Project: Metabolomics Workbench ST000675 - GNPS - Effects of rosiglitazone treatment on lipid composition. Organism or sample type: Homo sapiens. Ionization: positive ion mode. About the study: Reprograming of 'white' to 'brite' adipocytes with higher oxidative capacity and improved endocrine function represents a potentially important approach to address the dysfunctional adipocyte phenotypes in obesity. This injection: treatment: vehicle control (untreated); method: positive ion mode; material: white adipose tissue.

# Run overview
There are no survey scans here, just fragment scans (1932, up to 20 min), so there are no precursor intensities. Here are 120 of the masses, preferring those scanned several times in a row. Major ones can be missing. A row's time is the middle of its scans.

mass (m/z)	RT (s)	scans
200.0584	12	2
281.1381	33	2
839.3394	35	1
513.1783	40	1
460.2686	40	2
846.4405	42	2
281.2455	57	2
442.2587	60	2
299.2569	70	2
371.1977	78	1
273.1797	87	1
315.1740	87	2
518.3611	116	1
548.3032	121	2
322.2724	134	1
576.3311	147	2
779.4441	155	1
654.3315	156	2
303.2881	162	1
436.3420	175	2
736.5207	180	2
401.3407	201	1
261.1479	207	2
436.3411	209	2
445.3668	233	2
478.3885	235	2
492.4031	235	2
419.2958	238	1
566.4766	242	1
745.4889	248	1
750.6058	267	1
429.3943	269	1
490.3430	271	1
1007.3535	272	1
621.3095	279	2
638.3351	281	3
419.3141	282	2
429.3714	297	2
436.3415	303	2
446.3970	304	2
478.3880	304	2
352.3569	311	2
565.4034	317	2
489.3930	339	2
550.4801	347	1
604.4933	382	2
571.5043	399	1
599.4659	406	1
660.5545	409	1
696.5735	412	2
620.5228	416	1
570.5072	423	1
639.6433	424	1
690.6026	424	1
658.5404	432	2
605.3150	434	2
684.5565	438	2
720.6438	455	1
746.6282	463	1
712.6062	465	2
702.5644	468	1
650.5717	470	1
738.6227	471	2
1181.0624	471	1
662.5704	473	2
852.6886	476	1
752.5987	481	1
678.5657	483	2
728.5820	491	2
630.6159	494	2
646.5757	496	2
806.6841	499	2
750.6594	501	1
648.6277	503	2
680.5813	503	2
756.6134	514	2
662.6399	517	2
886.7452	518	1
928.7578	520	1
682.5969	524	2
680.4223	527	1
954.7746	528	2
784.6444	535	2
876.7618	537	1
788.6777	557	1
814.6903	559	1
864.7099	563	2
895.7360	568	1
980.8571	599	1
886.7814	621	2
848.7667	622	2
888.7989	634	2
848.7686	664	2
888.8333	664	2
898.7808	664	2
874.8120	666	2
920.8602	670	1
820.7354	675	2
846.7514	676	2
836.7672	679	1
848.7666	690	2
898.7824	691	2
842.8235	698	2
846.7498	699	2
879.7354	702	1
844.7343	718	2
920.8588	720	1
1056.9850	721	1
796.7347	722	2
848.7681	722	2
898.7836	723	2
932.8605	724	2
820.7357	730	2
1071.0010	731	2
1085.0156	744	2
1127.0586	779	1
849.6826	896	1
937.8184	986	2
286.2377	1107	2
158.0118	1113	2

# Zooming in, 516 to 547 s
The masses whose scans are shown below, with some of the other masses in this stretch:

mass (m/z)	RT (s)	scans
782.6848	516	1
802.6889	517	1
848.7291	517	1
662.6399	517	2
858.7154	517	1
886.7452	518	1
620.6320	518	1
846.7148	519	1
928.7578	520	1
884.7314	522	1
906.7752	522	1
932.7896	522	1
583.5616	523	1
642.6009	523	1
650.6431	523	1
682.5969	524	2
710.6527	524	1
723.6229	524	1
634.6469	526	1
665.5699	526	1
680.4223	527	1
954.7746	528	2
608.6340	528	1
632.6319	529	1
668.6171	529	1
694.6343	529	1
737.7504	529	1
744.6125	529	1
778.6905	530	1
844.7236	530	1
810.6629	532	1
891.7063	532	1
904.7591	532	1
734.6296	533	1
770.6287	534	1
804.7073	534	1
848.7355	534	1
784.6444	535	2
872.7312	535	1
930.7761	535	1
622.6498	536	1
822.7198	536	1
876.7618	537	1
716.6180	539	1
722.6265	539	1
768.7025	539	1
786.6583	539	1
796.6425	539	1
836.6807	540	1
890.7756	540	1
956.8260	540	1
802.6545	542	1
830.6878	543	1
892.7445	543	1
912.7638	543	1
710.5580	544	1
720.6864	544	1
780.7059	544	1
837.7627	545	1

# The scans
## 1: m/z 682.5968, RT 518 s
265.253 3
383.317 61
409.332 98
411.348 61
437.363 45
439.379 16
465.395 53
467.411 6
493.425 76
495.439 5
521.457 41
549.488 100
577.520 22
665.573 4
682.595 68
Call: triacylglycerol; TG 38:1; C41H76O6; [M+NH4]+.
Peak assignments:
  682.595 C41H80NO6+ (precursor)
  665.573 C41H77O6+ (NH3 lost)
  577.520 C37H69O4+
  549.488 C35H65O4+
  521.457 C33H61O4+
  495.439 C31H59O4+
  493.425 C31H57O4+
  467.411 C29H55O4+
  465.395 C29H53O4+
  439.379 C27H51O4+
  437.363 C27H49O4+
  411.348 C25H47O4+
  409.332 C25H45O4+
  383.317 C23H43O4+

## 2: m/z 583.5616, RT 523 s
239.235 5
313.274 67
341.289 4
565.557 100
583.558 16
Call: The ion is C37H75O4+. Class: Glycerolipids.
Peak assignments:
  565.557 C37H73O3+ (H2O lost)
  313.274 C19H37O3+
  239.235 C16H31O+

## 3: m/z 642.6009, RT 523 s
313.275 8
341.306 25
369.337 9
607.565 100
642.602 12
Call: DG 36:0, C39H76O5, [M+NH4]+; diacylglycerol by its class-specific fragments.
Peak assignments:
  642.602 C39H80NO5+ (precursor)
  607.565 C39H75O4+ (H2O + NH3 lost)
  369.337 C23H45O3+
  341.306 C21H41O3+
  313.275 C19H37O3+

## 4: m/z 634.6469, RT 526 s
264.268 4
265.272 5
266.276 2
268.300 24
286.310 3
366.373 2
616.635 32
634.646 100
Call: The ion is C42H84NO2+.
Peak assignments:
  634.646 C42H84NO2+ (precursor)
  616.635 C42H82NO+ (H2O lost)
  366.373 C24H48NO+
  286.310 C18H40NO+
  268.300 C18H38N+
  264.268 C18H34N+

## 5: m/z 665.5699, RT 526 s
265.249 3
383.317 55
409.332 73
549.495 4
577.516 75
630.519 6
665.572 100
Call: Elutes with scan 1, and the two masses fit one molecule, C41H76O6, as [M+NH4]+ there and [M+H]+ here. The ion is then C41H77O6+.
Peak assignments:
  665.572 C41H77O6+ (precursor)
  577.516 C37H69O4+ (C4H8O2 lost)
  409.332 C25H45O4+
  383.317 C23H43O4+

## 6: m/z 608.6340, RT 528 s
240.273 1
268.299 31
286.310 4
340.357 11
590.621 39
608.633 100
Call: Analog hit: Cer 40:0;O2 | [M+H]+ | delta -15.9949 | -O. So [M+H]+ of C40H81NO2. Most simply one oxygen fewer (a deoxy form), position undetermined. Treat the relationship as a lead only.
Peak assignments:
  608.633 C40H82NO2+ (precursor)
  590.621 C40H80NO+ (H2O lost)
  340.357 C22H46NO+
  286.310 C18H40NO+
  268.299 C18H38N+

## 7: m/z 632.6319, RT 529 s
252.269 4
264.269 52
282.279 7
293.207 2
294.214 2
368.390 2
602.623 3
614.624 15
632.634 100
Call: Fragments are those of a ceramide. Mass fits Cer 18:1;O2/24:0, C42H83NO3, as [M+H-H2O]+.
Peak assignments:
  632.634 C42H82NO2+ (precursor)
  614.624 C42H80NO+ (H2O lost)
  602.623 C41H80NO+ (CH2O lost)
  282.279 C18H36NO+
  264.269 C18H34N+
  252.269 C17H34N+

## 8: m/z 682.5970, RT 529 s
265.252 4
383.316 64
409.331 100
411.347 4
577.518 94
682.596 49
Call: Level 3: TG 38:1 | C41H76O6 | [M+NH4]+. Only the total of carbons and double bonds is known.
Peak assignments:
  682.596 C41H80NO6+ (precursor)
  577.518 C37H69O4+
  409.331 C25H45O4+
  383.316 C23H43O4+
  265.252 C18H33O+

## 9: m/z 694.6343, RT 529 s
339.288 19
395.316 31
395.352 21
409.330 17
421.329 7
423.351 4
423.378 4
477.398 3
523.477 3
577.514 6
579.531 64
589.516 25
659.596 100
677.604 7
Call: diacylglycerol; DG 18:1_22:1; C43H80O5; [M+NH4]+.
Peak assignments:
  677.604 C43H81O5+ (NH3 lost)
  659.596 C43H79O4+ (H2O + NH3 lost)
  579.531 C37H71O4+
  409.330 C25H45O4+
  395.352 C25H47O3+
  395.316 C24H43O4+
  339.288 C21H39O3+

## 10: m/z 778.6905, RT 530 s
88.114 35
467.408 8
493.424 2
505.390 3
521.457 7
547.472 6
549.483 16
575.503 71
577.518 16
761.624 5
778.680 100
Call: Ion C48H92NO6+, likely [M+NH4]+ of C48H88O6; structure open. Class: Glycerolipids.
Peak assignments:
  577.518 C37H69O4+
  575.503 C37H67O4+
  547.472 C35H63O4+
  521.457 C33H61O4+
  467.408 C29H55O4+

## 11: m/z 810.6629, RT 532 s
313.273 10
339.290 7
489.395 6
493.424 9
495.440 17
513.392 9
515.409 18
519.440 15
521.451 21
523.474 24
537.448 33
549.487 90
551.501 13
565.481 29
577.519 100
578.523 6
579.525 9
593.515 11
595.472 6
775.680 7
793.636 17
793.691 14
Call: Ion formula probably C51H88NO6+.
Peak assignments:
  793.636 C51H85O6+ (NH3 lost)
  595.472 C39H63O4+
  593.515 C37H69O5+
  577.519 C37H69O4+
  565.481 C35H65O5+
  551.501 C35H67O4+
  549.487 C35H65O4+
  537.448 C33H61O5+
  523.474 C33H63O4+
  519.440 C33H59O4+
  515.409 C33H55O4+
  513.392 C33H53O4+
  495.440 C31H59O4+
  493.424 C31H57O4+
  489.395 C31H53O4+
  339.290 C21H39O3+
  313.273 C19H37O3+

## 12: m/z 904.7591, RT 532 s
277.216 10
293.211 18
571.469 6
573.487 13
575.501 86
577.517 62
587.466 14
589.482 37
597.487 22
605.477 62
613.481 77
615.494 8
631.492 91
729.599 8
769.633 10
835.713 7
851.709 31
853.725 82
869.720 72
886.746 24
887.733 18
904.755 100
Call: The ion is C55H102NO8+. Class: Glycerolipids.
Peak assignments:
  904.755 C55H102NO8+ (precursor)
  887.733 C55H99O8+ (NH3 lost)
  886.746 C55H100NO7+ (H2O lost)
  869.720 C55H97O7+ (H2O + NH3 lost)
  851.709 C55H95O6+ (2 H2O + NH3 lost)
  729.599 C46H81O6+
  631.492 C39H67O6+
  615.494 C39H67O5+
  605.477 C37H65O6+
  589.482 C37H65O5+
  587.466 C37H63O5+
  577.517 C37H69O4+
  575.501 C37H67O4+
  573.487 C37H65O4+
  571.469 C37H63O4+
  293.211 C18H29O3+
  277.216 C18H29O2+

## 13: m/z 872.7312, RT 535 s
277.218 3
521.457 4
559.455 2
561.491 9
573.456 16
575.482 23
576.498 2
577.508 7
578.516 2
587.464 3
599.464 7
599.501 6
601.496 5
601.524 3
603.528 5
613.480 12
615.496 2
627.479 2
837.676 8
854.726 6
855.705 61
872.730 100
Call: The ion is C54H98NO7+. Class: Glycerolipids.
Peak assignments:
  872.730 C54H98NO7+ (precursor)
  855.705 C54H95O7+ (NH3 lost)
  854.726 C54H96NO6+ (H2O lost)
  613.480 C39H65O5+
  599.501 C39H67O4+
  599.464 C38H63O5+
  587.464 C37H63O5+
  576.498 C36H66NO4+
  561.491 C36H65O4+
  521.457 C33H61O4+
  277.218 C18H29O2+

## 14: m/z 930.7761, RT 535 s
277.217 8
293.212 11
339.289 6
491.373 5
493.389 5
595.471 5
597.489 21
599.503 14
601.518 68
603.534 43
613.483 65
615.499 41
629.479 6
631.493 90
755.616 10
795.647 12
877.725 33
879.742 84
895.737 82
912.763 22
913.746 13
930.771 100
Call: The ion is C57H104NO8+. Class: Glycerolipids.
Peak assignments:
  930.771 C57H104NO8+ (precursor)
  913.746 C57H101O8+ (NH3 lost)
  912.763 C57H102NO7+ (H2O lost)
  895.737 C57H99O7+ (H2O + NH3 lost)
  877.725 C57H97O6+ (2 H2O + NH3 lost)
  755.616 C48H83O6+
  631.493 C39H67O6+
  629.479 C39H65O6+
  615.499 C39H67O5+
  613.483 C39H65O5+
  603.534 C39H71O4+
  601.518 C39H69O4+
  599.503 C39H67O4+
  597.489 C39H65O4+
  493.389 C30H53O5+
  491.373 C30H51O5+
  339.289 C21H39O3+
  293.212 C18H29O3+
  277.217 C18H29O2+

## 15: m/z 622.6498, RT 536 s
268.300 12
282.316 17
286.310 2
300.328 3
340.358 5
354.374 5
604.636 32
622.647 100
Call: Ion C41H84NO2+, likely [M+H]+ of C41H83NO2; structure open.
Peak assignments:
  622.647 C41H84NO2+ (precursor)
  604.636 C41H82NO+ (H2O lost)
  354.374 C23H48NO+
  340.358 C22H46NO+
  300.328 C19H42NO+
  286.310 C18H40NO+
  282.316 C19H40N+
  268.300 C18H38N+
Candidates for C41H83NO2 [M+H]+, with the chance of each:
  0.11 CCCCCCCCCCCCCCCCCCCCCCC(=O)NC(C)C(O)CCCCCCCCCCCCCCC (in silico)
  0.89 something else

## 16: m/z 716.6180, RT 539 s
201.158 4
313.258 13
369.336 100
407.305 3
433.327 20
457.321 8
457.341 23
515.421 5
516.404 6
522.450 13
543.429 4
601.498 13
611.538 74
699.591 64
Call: Ion C45H82NO5+, likely [M+NH4]+ of C45H78O5; structure open. Class: Glycerolipids.
Peak assignments:
  699.591 C45H79O5+ (NH3 lost)
  611.538 C41H71O3+
  522.450 C32H60NO4+
  516.404 C32H54NO4+
  369.336 C23H45O3+

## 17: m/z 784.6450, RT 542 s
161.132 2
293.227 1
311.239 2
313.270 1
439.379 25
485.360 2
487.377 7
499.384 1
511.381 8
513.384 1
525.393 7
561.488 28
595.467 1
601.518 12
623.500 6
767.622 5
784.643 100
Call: Lipid: TG 46:6 (C49H82O6, [M+NH4]+).
Peak assignments:
  784.643 C49H86NO6+ (precursor)
  767.622 C49H83O6+ (NH3 lost)
  623.500 C41H67O4+
  601.518 C39H69O4+
  561.488 C36H65O4+
  525.393 C34H53O4+
  511.381 C33H51O4+
  487.377 C31H51O4+
  485.360 C31H49O4+
  439.379 C27H51O4+
  311.239 C22H31O+
  161.132 C12H17+

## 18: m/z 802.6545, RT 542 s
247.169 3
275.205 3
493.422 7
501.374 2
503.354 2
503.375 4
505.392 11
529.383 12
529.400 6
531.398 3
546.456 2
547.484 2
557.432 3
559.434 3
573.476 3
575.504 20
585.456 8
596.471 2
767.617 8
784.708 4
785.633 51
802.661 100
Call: Ion formula probably C49H88NO7+. This ion alone may not settle the call.
Peak assignments:
  802.661 C49H88NO7+ (precursor)
  785.633 C49H85O7+ (NH3 lost)
  767.617 C49H83O6+ (H2O + NH3 lost)
  575.504 C37H67O4+
  559.434 C35H59O5+
  505.392 C31H53O5+
  503.375 C31H51O5+
  493.422 C31H57O4+
  247.169 C16H23O2+

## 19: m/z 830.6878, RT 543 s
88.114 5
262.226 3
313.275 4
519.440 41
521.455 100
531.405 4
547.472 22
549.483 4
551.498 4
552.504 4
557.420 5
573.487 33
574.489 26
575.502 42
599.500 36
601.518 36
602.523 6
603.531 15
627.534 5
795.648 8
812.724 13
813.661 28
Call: Losses from the precursor: NH3 to 813.661. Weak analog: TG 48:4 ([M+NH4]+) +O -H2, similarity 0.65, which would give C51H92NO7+.

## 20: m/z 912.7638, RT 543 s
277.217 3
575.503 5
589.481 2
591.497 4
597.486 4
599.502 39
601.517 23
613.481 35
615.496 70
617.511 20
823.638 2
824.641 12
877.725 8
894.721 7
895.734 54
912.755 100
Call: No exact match. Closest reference: TG 53:5 ([M+NH4]+ 884.7702), shifted by +27.9949 (+CO). That gives C57H98O7 ([M+NH4]+). The scaffold is a hypothesis.
Peak assignments:
  912.755 C57H102NO7+ (precursor)
  895.734 C57H99O7+ (NH3 lost)
  617.511 C39H69O5+
  615.496 C39H67O5+
  613.481 C39H65O5+
  601.517 C39H69O4+
  599.502 C39H67O4+
  589.481 C37H65O5+
  575.503 C37H67O4+

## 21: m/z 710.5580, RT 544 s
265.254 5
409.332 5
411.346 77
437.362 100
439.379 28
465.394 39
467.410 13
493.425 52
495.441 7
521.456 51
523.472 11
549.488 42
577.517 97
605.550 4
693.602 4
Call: Ranked ion formulas (unconfirmed): C41H76NO8+ 0.29.

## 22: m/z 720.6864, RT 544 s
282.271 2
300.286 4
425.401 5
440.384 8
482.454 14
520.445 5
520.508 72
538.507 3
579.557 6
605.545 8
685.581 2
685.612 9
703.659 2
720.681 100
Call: Ion formula probably C46H90NO4+.
Peak assignments:
  720.681 C46H90NO4+ (precursor)
  520.508 C34H66NO2+
  482.454 C30H60NO3+
  425.401 C27H53O3+
Candidates for C46H89NO4 [M+H]+, with the chance of each:
  0.14 CCCCCCCCC(C)C(=O)OCCCCCC1(CCCCCOC(=O)C(CCCCCC)CCCCCCCC)CCCCN1CCCC
  0.86 something else

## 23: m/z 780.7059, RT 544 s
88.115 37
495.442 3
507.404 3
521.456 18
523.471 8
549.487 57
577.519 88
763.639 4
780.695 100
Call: The ion is C48H94NO6+. Class: Glycerolipids.
Peak assignments:
  577.519 C37H69O4+
  549.487 C35H65O4+
  523.471 C33H63O4+
  521.456 C33H61O4+

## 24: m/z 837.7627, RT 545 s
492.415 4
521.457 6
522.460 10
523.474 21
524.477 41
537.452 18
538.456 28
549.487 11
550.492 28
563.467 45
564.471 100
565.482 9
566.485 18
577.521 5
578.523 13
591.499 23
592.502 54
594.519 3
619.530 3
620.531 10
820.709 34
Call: Ion formula probably C51H101N2O6+. This ion alone may not settle the call.
Peak assignments:
  592.502 C37H68O5+•
  577.521 C37H69O4+
  565.482 C35H65O5+
  564.471 C35H64O5+•
  537.452 C33H61O5+
  523.474 C33H63O4+
  521.457 C33H61O4+

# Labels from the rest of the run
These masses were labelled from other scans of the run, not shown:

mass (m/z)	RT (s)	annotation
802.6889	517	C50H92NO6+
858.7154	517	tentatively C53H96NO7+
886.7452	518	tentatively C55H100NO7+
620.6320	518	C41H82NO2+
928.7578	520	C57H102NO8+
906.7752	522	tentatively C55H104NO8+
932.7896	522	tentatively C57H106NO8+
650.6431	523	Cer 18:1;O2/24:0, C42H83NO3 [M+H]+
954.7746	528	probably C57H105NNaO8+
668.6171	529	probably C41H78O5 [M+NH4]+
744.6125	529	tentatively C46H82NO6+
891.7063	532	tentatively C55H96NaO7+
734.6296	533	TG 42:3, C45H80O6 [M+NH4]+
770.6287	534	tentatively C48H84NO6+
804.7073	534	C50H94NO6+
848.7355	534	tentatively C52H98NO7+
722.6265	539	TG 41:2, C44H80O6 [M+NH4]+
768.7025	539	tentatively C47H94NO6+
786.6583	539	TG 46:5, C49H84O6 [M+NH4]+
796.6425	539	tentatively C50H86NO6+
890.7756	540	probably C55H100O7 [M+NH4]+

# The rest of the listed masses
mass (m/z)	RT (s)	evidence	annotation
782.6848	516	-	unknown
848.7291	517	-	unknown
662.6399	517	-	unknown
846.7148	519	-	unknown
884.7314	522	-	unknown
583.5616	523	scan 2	C37H75O4+
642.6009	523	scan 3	DG 36:0, C39H76O5 [M+NH4]+
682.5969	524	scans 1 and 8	TG 38:1, C41H76O6 [M+NH4]+
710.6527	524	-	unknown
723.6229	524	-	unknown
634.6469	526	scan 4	C42H84NO2+
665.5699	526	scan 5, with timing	probably [M+H]+ of the molecule that gives 682.5969 (TG 38:1)
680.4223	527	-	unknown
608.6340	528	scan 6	probably C40H81NO2 [M+H]+
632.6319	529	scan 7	Cer 18:1;O2/24:0, C42H83NO3 [M+H-H2O]+
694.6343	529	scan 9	DG 18:1_22:1, C43H80O5 [M+NH4]+
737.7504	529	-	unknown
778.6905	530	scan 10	probably C48H88O6 [M+NH4]+
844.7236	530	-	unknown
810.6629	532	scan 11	tentatively C51H88NO6+
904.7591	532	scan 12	C55H102NO8+
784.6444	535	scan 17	TG 46:6, C49H82O6 [M+NH4]+
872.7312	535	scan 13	C54H98NO7+
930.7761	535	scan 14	C57H104NO8+
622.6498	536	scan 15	probably C41H83NO2 [M+H]+
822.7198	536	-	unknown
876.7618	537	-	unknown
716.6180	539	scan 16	probably C45H78O5 [M+NH4]+
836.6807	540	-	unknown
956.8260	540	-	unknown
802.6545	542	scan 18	tentatively C49H88NO7+
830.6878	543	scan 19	unknown
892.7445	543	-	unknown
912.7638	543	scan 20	probably C57H98O7 [M+NH4]+
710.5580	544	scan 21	unknown
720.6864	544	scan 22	tentatively C46H90NO4+
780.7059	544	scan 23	C48H94NO6+
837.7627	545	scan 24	tentatively C51H101N2O6+

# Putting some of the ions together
- At 524 s, 2 masses probably come from one molecule, TG 38:1 (C41H76O6): 682.5969 [M+NH4]+ and 665.5699 [M+H]+.